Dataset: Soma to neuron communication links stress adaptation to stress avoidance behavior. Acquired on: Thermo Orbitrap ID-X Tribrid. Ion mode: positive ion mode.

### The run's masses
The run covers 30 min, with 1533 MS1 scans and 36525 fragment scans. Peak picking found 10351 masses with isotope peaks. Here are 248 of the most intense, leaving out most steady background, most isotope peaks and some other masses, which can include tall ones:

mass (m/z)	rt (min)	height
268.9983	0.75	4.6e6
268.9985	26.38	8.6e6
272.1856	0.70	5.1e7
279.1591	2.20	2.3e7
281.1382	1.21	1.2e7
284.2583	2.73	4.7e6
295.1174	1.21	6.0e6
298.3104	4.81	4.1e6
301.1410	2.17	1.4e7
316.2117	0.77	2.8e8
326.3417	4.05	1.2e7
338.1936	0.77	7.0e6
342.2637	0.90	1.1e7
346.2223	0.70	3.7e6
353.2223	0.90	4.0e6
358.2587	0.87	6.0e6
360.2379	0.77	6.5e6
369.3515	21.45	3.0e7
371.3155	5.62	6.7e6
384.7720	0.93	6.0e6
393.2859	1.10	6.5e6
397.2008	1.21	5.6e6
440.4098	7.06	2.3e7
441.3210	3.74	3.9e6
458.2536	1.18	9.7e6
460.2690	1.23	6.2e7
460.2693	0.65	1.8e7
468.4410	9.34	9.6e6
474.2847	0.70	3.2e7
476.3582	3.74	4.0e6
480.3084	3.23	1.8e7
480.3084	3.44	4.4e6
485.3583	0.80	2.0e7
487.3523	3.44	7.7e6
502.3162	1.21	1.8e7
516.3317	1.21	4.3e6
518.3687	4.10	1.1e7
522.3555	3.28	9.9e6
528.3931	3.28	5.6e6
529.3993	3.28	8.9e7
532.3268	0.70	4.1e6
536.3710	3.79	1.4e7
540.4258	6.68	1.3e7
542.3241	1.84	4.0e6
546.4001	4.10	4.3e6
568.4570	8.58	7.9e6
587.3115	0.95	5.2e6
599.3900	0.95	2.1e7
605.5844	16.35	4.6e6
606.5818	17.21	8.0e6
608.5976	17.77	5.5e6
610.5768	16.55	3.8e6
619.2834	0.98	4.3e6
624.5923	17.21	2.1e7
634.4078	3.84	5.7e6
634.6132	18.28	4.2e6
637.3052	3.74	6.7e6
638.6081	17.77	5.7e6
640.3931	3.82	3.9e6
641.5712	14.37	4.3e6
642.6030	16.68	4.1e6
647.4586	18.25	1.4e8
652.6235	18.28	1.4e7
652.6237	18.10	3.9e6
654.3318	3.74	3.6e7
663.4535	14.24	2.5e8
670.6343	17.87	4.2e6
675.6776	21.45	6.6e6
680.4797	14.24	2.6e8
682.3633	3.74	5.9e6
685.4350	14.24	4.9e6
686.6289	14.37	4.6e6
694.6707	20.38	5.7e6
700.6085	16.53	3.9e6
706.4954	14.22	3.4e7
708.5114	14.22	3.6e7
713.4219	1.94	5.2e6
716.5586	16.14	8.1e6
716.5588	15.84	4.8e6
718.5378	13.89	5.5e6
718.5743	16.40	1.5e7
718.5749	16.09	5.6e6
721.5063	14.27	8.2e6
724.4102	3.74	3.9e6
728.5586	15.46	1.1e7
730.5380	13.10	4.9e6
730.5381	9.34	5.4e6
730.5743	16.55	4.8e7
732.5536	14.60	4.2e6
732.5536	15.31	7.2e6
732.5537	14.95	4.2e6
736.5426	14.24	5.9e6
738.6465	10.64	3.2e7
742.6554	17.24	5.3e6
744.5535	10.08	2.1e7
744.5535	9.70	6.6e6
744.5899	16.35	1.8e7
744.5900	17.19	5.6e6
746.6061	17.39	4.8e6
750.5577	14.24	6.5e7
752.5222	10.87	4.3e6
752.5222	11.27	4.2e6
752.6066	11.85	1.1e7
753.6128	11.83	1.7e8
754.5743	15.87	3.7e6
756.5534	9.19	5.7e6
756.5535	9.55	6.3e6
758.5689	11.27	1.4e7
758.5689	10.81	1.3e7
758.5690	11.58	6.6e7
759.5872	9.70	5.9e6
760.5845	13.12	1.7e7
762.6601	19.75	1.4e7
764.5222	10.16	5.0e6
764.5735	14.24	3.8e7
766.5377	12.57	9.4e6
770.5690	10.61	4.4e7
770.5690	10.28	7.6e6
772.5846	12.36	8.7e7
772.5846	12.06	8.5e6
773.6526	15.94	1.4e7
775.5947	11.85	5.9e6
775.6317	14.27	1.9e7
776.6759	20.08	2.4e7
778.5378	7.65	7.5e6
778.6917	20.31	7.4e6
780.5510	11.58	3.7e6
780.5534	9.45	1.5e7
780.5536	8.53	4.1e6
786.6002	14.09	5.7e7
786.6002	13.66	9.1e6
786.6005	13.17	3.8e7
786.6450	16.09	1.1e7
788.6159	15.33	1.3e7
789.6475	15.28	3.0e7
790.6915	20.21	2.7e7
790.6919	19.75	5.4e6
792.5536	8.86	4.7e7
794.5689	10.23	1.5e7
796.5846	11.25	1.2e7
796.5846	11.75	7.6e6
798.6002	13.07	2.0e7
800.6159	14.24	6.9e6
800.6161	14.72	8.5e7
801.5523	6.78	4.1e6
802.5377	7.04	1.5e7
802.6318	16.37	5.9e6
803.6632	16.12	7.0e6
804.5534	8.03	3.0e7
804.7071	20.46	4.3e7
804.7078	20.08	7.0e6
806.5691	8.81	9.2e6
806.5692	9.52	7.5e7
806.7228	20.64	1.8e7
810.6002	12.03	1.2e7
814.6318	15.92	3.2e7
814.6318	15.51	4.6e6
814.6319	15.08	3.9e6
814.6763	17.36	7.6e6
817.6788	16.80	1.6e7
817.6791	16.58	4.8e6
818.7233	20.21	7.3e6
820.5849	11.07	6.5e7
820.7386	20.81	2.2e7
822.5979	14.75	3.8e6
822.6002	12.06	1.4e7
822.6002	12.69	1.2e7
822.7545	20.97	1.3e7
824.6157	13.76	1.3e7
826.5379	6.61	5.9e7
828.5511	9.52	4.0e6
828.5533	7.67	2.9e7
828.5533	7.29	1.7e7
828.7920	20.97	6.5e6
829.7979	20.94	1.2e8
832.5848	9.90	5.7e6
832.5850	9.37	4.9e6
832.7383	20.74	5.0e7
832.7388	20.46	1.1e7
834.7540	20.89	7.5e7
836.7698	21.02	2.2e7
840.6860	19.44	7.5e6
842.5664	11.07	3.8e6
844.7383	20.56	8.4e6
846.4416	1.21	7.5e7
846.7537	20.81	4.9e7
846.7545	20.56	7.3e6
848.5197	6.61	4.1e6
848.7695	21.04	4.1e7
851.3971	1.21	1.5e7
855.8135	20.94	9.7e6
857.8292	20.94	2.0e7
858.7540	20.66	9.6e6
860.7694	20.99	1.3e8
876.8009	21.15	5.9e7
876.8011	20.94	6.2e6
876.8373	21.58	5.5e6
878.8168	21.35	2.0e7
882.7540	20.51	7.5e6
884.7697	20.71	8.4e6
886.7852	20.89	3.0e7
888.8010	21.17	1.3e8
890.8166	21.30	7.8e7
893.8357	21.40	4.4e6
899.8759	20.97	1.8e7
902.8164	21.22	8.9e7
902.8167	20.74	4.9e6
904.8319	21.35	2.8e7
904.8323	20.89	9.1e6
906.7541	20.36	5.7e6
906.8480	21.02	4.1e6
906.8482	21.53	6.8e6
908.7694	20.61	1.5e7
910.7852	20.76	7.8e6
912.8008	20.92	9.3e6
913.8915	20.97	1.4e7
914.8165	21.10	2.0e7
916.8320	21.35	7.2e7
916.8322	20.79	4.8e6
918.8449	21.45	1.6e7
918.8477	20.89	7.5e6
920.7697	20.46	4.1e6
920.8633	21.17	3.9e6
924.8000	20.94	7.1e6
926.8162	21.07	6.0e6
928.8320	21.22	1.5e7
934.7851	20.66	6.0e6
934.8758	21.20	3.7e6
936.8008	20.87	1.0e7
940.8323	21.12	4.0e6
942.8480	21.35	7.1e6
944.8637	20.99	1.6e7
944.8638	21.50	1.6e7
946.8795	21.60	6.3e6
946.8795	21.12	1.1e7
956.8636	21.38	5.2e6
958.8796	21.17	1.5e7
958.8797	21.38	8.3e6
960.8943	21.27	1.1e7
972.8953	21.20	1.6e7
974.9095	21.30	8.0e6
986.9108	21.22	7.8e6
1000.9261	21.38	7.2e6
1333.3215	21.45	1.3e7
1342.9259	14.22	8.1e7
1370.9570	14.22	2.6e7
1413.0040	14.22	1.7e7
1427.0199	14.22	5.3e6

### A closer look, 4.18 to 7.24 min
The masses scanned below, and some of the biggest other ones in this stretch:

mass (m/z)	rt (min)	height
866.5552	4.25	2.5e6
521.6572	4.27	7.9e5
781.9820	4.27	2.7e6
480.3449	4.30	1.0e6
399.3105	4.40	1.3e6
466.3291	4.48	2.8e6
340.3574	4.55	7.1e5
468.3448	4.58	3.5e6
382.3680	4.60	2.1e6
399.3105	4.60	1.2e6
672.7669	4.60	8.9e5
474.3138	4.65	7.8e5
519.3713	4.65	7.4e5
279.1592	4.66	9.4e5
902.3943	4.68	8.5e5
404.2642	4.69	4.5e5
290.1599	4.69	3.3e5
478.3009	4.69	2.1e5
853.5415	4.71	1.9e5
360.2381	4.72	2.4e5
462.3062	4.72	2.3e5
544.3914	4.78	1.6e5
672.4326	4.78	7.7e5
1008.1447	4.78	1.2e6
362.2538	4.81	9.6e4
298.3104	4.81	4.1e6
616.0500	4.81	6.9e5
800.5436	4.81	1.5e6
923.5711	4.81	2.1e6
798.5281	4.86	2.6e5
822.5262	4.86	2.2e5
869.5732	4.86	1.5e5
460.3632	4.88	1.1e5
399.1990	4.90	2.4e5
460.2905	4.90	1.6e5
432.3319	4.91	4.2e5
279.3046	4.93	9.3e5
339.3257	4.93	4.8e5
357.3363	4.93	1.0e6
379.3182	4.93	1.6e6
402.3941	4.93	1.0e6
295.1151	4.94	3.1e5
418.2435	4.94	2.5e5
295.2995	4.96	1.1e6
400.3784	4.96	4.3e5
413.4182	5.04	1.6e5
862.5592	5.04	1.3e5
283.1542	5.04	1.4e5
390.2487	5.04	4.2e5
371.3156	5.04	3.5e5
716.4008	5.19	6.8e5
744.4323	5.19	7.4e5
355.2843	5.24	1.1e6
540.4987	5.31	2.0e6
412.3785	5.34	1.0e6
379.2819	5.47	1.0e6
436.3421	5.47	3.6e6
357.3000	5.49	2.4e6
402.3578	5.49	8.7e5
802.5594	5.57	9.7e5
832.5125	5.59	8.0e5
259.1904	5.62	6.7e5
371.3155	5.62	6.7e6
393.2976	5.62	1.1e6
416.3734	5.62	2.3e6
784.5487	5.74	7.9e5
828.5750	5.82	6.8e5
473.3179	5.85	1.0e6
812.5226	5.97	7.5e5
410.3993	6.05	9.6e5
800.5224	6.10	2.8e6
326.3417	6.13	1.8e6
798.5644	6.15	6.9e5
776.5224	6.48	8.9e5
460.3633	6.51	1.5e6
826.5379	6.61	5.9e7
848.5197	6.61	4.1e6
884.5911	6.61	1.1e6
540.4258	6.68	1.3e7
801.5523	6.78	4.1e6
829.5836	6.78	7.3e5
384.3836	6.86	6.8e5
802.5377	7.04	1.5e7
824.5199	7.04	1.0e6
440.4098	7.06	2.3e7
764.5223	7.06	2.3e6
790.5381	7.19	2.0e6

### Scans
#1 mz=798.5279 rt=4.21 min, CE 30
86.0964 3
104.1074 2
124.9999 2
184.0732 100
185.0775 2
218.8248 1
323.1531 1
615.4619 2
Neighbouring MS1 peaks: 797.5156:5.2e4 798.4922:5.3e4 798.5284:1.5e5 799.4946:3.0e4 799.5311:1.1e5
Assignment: Ion formula probably C43H77NO10P+.

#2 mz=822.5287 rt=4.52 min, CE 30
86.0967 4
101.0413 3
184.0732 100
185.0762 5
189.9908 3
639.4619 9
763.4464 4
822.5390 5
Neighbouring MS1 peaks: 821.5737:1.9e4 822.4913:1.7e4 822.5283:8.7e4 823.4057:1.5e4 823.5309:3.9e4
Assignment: Fragments: 639.4619 C40H63O6+, 184.0732 C5H15NO4P+. Ion formula probably C45H77NO10P+.

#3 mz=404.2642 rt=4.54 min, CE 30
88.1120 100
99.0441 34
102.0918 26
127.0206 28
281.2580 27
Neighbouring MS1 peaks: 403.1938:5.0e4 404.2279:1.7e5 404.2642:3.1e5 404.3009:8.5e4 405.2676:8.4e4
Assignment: Ion formula probably C20H38NO7+. This scan alone may not settle the call. The spectrum may be mixed.

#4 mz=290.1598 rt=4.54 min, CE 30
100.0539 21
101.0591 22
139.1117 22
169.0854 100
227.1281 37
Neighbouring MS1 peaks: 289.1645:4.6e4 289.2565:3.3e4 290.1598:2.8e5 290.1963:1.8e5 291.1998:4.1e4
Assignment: Peaks explained: 227.1281 C12H19O4+, 169.0854 C9H13O3+, 139.1117 C9H15O+, 101.0591 C5H9O2+. Ion formula probably C13H24NO6+.

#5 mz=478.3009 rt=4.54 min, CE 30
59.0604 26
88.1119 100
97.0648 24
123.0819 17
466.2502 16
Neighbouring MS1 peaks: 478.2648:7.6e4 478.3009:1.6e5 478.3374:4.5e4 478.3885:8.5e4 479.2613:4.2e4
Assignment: Low-mass fragments fit 97.0648 C6H9O+, 88.1119 C5H14N+, 59.0604 C2H7N2+. The spectrum may be mixed.

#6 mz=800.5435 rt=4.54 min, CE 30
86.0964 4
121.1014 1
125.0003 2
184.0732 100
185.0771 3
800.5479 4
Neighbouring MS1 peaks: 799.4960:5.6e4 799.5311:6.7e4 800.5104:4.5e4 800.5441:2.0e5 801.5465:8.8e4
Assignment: Ion C43H79NO10P+, likely [M+H]+ of C43H78NO10P; structure open. Likely class: Glycerophospholipids.

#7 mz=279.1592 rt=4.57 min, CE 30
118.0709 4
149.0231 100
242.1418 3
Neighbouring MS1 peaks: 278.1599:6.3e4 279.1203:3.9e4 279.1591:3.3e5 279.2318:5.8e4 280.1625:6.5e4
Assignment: Ion formula probably C16H23O4+. Likely class: Benzene and substituted derivatives.
Chance of each structure for C16H22O4 [M+H]+: Dibutyl phthalate, CCCCOC(=O)c1ccccc1C(=O)OCCCC 0.26 | Octyl hydrogen phthalate, CCCCCCCCOC(=O)c1ccccc1C(=O)O 0.05 | Diisobutyl phthalate, CC(C)COC(=O)c1ccccc1C(=O)OCC(C)C 0.05 | other 0.64

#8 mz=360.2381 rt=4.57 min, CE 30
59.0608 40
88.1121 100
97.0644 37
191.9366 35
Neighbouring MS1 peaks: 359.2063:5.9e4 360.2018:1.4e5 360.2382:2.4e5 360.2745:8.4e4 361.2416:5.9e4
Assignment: Ion formula probably C18H34NO6+. This scan alone may not settle the call. The spectrum may be mixed.

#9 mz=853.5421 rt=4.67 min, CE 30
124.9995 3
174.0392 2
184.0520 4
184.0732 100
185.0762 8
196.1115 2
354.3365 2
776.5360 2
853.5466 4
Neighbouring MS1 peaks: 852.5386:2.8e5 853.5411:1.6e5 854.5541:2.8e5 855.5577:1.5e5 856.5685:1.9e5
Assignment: Ion formula probably C46H79NO11P+. Likely class: Glycerophospholipids. The selected precursor is its M+1 isotope peak.

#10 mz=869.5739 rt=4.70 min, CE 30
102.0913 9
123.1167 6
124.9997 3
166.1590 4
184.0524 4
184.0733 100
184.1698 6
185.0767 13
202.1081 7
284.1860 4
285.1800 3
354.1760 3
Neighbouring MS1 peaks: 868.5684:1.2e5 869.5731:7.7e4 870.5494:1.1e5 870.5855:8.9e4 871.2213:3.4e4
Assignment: Low-mass fragments fit 123.1167 C9H15+, 102.0913 C5H12NO+.

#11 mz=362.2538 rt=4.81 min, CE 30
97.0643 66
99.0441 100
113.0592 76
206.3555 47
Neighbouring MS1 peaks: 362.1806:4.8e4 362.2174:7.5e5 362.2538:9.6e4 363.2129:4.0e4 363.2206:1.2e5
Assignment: Assigned ions: 113.0592 C6H9O2+, 99.0441 C5H7O2+, 97.0643 C6H9O+. Composition C18H36NO6+; not identified further. The spectrum may be mixed.

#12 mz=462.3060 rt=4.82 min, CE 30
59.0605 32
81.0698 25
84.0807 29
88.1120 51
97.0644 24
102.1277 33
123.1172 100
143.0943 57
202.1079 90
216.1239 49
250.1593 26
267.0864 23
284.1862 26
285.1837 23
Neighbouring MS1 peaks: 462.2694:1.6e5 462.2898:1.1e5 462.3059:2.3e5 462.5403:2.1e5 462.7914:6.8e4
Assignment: Low-mass fragments fit 102.1277 C6H16N+, 88.1120 C5H14N+, 84.0807 C5H10N+, 81.0698 C6H9+, 59.0605 C2H7N2+. The spectrum may be mixed.

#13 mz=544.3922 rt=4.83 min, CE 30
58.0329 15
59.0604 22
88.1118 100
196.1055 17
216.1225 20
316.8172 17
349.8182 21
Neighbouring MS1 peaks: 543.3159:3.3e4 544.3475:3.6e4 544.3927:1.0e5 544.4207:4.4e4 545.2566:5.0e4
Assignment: Low-mass fragments fit 88.1118 C5H14N+, 59.0604 C2H7N2+. The spectrum may be mixed.

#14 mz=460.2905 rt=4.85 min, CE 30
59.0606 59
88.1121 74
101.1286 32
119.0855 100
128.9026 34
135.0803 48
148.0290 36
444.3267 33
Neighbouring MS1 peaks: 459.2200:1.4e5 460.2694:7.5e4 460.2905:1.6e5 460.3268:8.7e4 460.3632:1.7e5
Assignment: Ion formula probably C23H42NO8+. This spectrum alone may not be enough to confirm it. The spectrum may be mixed.

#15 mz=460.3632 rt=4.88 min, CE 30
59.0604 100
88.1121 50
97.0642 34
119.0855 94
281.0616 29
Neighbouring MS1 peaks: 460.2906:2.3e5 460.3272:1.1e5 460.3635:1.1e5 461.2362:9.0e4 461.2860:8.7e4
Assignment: Ion formula probably C25H50NO6+. This spectrum alone may not be enough to confirm it. The spectrum may be mixed.

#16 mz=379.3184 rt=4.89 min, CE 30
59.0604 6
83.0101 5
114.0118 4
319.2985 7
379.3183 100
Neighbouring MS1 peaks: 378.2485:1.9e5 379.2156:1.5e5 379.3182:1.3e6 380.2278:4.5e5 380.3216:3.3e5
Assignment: Ion C22H44NaO3+, likely [M+Na]+ of C22H44O3; structure open. This ion alone may not settle the call.

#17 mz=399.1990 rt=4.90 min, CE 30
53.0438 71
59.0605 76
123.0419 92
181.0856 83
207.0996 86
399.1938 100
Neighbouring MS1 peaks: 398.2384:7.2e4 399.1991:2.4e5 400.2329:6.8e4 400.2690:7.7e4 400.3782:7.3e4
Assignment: Assigned product ions: 207.0996 C10H16NaO3+, 123.0419 C5H8NaO2+. Ion formula probably C18H32NaO8+.

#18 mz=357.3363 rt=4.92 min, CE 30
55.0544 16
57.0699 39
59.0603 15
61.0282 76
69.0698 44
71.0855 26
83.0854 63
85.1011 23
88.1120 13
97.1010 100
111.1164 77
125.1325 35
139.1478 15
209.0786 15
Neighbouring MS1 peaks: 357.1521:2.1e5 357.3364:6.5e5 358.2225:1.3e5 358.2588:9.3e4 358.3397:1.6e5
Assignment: Comes out with scan 16, and together they fit one molecule, C22H44O3, as [M+Na]+ there and [M+H]+ here. That would make the ion C22H45O3+.
Chance of each structure for C22H44O3 [M+H]+: 20-hydroxyicosyl acetate, CC(=O)OCCCCCCCCCCCCCCCCCCCCO 0.23 | other 0.77

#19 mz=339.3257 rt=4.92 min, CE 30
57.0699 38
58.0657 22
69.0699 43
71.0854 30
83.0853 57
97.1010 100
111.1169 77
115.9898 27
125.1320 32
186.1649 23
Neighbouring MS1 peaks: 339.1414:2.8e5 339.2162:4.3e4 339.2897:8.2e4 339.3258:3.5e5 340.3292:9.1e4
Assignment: Fragment formulas: 111.1169 C8H15+, 97.1010 C7H13+. Composition C22H43O2+; not identified further.

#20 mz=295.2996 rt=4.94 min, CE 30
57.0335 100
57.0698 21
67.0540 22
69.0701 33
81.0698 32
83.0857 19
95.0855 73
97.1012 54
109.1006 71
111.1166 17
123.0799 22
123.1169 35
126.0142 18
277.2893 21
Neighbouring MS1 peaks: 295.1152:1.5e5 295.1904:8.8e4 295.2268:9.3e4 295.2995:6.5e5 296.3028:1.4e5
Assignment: Assigned ions: 109.1006 C8H13+, 95.0855 C7H11+, 57.0335 C3H5O+. Composition C20H39O+; not identified further.

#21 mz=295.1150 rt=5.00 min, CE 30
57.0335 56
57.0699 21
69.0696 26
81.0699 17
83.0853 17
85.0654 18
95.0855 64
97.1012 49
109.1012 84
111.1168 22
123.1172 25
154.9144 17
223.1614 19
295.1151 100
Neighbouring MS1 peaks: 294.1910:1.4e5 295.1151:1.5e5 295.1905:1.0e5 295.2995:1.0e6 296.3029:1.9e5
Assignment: Composition C13H20NaO6+; not identified further. This ion alone may not settle the call.

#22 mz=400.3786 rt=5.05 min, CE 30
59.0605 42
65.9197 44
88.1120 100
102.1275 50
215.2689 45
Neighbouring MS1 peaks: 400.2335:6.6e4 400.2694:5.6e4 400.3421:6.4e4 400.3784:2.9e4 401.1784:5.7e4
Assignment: Fragments: 102.1275 C6H16N+, 88.1120 C5H14N+. Composition C24H50NO3+; not identified further.

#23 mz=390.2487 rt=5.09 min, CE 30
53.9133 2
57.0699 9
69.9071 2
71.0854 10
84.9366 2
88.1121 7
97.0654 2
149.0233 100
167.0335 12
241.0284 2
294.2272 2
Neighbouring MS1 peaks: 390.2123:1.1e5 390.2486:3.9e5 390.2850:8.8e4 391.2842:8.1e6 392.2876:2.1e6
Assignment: Low-mass fragments fit 88.1121 C5H14N+, 71.0854 C5H11+, 57.0699 C4H9+.

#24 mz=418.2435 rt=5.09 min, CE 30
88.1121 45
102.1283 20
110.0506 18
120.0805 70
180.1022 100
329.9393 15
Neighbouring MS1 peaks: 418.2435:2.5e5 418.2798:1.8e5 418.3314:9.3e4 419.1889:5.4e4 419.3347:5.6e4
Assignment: Low-mass fragments fit 120.0805 C8H10N+, 88.1121 C5H14N+. The spectrum may be mixed.

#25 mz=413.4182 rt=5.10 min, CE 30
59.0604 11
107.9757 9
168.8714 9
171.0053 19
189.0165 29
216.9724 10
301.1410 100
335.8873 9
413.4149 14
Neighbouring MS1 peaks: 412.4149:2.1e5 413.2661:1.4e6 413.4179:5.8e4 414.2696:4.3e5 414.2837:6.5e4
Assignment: Ion formula probably C26H54NO2+. The selected precursor is its M+1 isotope peak. The spectrum may be mixed.

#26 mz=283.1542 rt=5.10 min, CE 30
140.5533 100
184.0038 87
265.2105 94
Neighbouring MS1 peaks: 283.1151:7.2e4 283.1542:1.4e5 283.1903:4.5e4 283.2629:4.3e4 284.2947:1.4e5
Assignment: Ion formula probably C15H23O5+. This scan alone may not settle the call. Much of the strong signal is not assigned to this ion. The spectrum may be mixed.

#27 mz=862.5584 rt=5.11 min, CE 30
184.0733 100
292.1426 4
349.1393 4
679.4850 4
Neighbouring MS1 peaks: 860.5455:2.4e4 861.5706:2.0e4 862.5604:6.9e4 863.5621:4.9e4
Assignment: Fragment formulas: 679.4850 C43H68O4P+, 184.0733 C5H15NO4P+. Ion C48H81NO10P+, likely [M+H]+ of C48H80NO10P; structure open. Likely class: Glycerophospholipids.

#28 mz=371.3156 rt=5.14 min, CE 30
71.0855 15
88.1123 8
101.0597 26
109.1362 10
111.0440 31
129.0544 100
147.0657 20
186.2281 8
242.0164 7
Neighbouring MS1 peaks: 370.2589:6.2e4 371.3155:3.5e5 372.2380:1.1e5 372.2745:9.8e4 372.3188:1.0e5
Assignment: Fragment formulas: 147.0657 C6H11O4+, 129.0544 C6H9O3+, 111.0440 C6H7O2+, 101.0597 C5H9O2+. Level 3: C22H42O4 | [M+H]+ | Di(2-ethylhexyl) adipate or isomer | CCCCC(CC)COC(=O)CCCCC(=O)OCC(CC)CCCC. Compound class: Lipids and lipid-like molecules > Fatty Acyls.

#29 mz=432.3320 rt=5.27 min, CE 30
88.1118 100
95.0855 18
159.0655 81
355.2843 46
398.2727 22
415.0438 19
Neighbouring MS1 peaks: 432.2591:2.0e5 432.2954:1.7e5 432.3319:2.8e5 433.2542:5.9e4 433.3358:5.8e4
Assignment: Composition C23H46NO6+; not identified further.

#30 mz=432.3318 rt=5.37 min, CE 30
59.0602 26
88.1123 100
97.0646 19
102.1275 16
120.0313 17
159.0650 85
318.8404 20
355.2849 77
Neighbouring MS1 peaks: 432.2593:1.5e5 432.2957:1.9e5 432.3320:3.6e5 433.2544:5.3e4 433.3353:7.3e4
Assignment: Composition C23H46NO6+; not identified further.

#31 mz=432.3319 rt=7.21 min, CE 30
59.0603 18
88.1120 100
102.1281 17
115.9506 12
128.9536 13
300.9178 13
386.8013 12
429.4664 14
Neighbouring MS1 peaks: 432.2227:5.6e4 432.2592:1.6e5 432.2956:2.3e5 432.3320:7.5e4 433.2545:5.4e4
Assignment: Low-mass fragments fit 88.1120 C5H14N+, 59.0603 C2H7N2+. The spectrum may be mixed.

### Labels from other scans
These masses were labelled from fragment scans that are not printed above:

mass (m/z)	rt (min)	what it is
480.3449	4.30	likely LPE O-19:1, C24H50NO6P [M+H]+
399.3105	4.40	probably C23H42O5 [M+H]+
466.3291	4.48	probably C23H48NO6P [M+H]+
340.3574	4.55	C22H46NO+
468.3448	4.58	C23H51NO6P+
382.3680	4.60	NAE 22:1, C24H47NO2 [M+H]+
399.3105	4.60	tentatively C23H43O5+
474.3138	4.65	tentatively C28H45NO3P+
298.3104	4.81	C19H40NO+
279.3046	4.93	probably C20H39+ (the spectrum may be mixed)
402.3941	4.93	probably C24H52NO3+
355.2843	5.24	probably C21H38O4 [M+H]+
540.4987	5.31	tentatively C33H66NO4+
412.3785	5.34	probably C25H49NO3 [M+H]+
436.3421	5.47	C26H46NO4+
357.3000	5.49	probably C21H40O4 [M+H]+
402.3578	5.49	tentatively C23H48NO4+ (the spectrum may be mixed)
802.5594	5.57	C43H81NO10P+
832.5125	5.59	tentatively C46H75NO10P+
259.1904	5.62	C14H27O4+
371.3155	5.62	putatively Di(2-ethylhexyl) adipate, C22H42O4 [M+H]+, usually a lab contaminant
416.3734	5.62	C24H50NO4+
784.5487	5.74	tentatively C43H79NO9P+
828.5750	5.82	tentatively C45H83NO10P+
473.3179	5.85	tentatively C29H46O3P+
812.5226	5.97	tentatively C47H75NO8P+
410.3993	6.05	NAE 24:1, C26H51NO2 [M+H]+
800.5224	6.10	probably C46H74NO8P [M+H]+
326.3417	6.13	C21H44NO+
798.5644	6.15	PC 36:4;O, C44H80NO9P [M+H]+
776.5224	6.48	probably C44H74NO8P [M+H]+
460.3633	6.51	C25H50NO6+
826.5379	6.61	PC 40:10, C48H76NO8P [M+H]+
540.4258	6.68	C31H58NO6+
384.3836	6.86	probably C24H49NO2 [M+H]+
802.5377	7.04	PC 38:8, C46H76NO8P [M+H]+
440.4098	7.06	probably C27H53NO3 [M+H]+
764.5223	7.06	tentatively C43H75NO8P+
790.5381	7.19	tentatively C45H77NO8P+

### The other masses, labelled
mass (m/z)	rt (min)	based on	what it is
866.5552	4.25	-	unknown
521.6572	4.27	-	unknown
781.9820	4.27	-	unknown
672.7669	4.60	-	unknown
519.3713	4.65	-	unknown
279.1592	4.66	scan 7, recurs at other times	tentatively C16H23O4+ (perhaps background, or a peak's tail)
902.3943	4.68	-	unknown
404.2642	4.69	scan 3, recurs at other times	tentatively C20H38NO7+ (the spectrum may be mixed) (perhaps background, or a peak's tail)
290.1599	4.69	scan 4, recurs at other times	tentatively C13H24NO6+ (perhaps background, or a peak's tail)
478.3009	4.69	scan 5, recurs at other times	unknown (perhaps background, or a peak's tail)
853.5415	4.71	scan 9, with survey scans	probably an isotope peak of 852.5381
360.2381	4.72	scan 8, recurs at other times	tentatively C18H34NO6+ (the spectrum may be mixed) (perhaps background, or a peak's tail)
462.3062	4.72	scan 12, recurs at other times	unknown (perhaps background, or a peak's tail)
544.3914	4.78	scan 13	unknown
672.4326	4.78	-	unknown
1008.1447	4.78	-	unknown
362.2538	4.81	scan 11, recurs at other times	C18H36NO6+ (the spectrum may be mixed) (perhaps background, or a peak's tail)
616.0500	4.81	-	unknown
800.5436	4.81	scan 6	probably C43H78NO10P [M+H]+
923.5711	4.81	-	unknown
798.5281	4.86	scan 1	tentatively C43H77NO10P+
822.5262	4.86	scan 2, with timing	tentatively C45H77NO10P+, though it may just be [M+Na]+ of the molecule that gives 800.5436 (C43H78NO10P)
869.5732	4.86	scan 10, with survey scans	probably an isotope peak of 868.5695
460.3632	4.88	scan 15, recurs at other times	tentatively C25H50NO6+ (the spectrum may be mixed) (perhaps background, or a peak's tail)
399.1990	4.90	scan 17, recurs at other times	tentatively C18H32NaO8+ (perhaps background, or a peak's tail)
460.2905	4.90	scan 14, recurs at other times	tentatively C23H42NO8+ (the spectrum may be mixed) (perhaps background, or a peak's tail)
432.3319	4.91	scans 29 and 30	C23H46NO6+
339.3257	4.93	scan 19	C22H43O2+
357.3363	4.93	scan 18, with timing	probably [M+H]+ of the molecule that gives 379.3182 (C22H44O3)
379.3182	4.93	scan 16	probably C22H44O3 [M+Na]+
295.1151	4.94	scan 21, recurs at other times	probably C13H20NaO6+ (perhaps background, or a peak's tail)
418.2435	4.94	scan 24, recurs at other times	unknown (perhaps background, or a peak's tail)
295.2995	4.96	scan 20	C20H39O+
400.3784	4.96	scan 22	C24H50NO3+
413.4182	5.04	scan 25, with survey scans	probably an isotope peak of 412.4149
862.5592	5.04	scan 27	probably C48H80NO10P [M+H]+
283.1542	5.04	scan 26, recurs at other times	tentatively C15H23O5+ (the spectrum may be mixed) (perhaps background, or a peak's tail)
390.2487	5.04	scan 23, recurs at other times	unknown (perhaps background, or a peak's tail)
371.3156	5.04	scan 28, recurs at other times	tentatively Di(2-ethylhexyl) adipate or an isomer, C22H42O4 [M+H]+, usually a lab contaminant (perhaps background, or a peak's tail)
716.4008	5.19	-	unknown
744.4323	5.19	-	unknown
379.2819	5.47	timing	probably [M+Na]+ of the molecule that gives 357.3000 (C21H40O4)
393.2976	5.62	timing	probably [M+Na]+ of the molecule that gives 371.3155 (putatively Di(2-ethylhexyl) adipate), usually a lab contaminant
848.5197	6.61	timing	probably [M+Na]+ of the molecule that gives 826.5379 (PC 40:10)
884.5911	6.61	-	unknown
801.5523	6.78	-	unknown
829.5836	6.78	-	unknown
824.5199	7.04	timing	probably [M+Na]+ of the molecule that gives 802.5377 (PC 38:8)

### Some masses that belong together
- At 4.93 min, 2 masses probably come from one molecule, C22H44O3: 379.3182 [M+Na]+ and 357.3363 [M+H]+.
- At 5.49 min, 2 masses probably come from one molecule, C21H40O4: 357.3000 [M+H]+ and 379.2819 [M+Na]+.
- At 5.62 min, 2 masses probably come from one molecule, putatively Di(2-ethylhexyl) adipate (C22H42O4), usually a lab contaminant: 371.3155 [M+H]+ and 393.2976 [M+Na]+.
- At 6.61 min, 2 masses probably come from one molecule, PC 40:10 (C48H76NO8P): 826.5379 [M+H]+ and 848.5197 [M+Na]+.
- At 7.04 min, 2 masses probably come from one molecule, PC 38:8 (C46H76NO8P): 802.5377 [M+H]+ and 824.5199 [M+Na]+.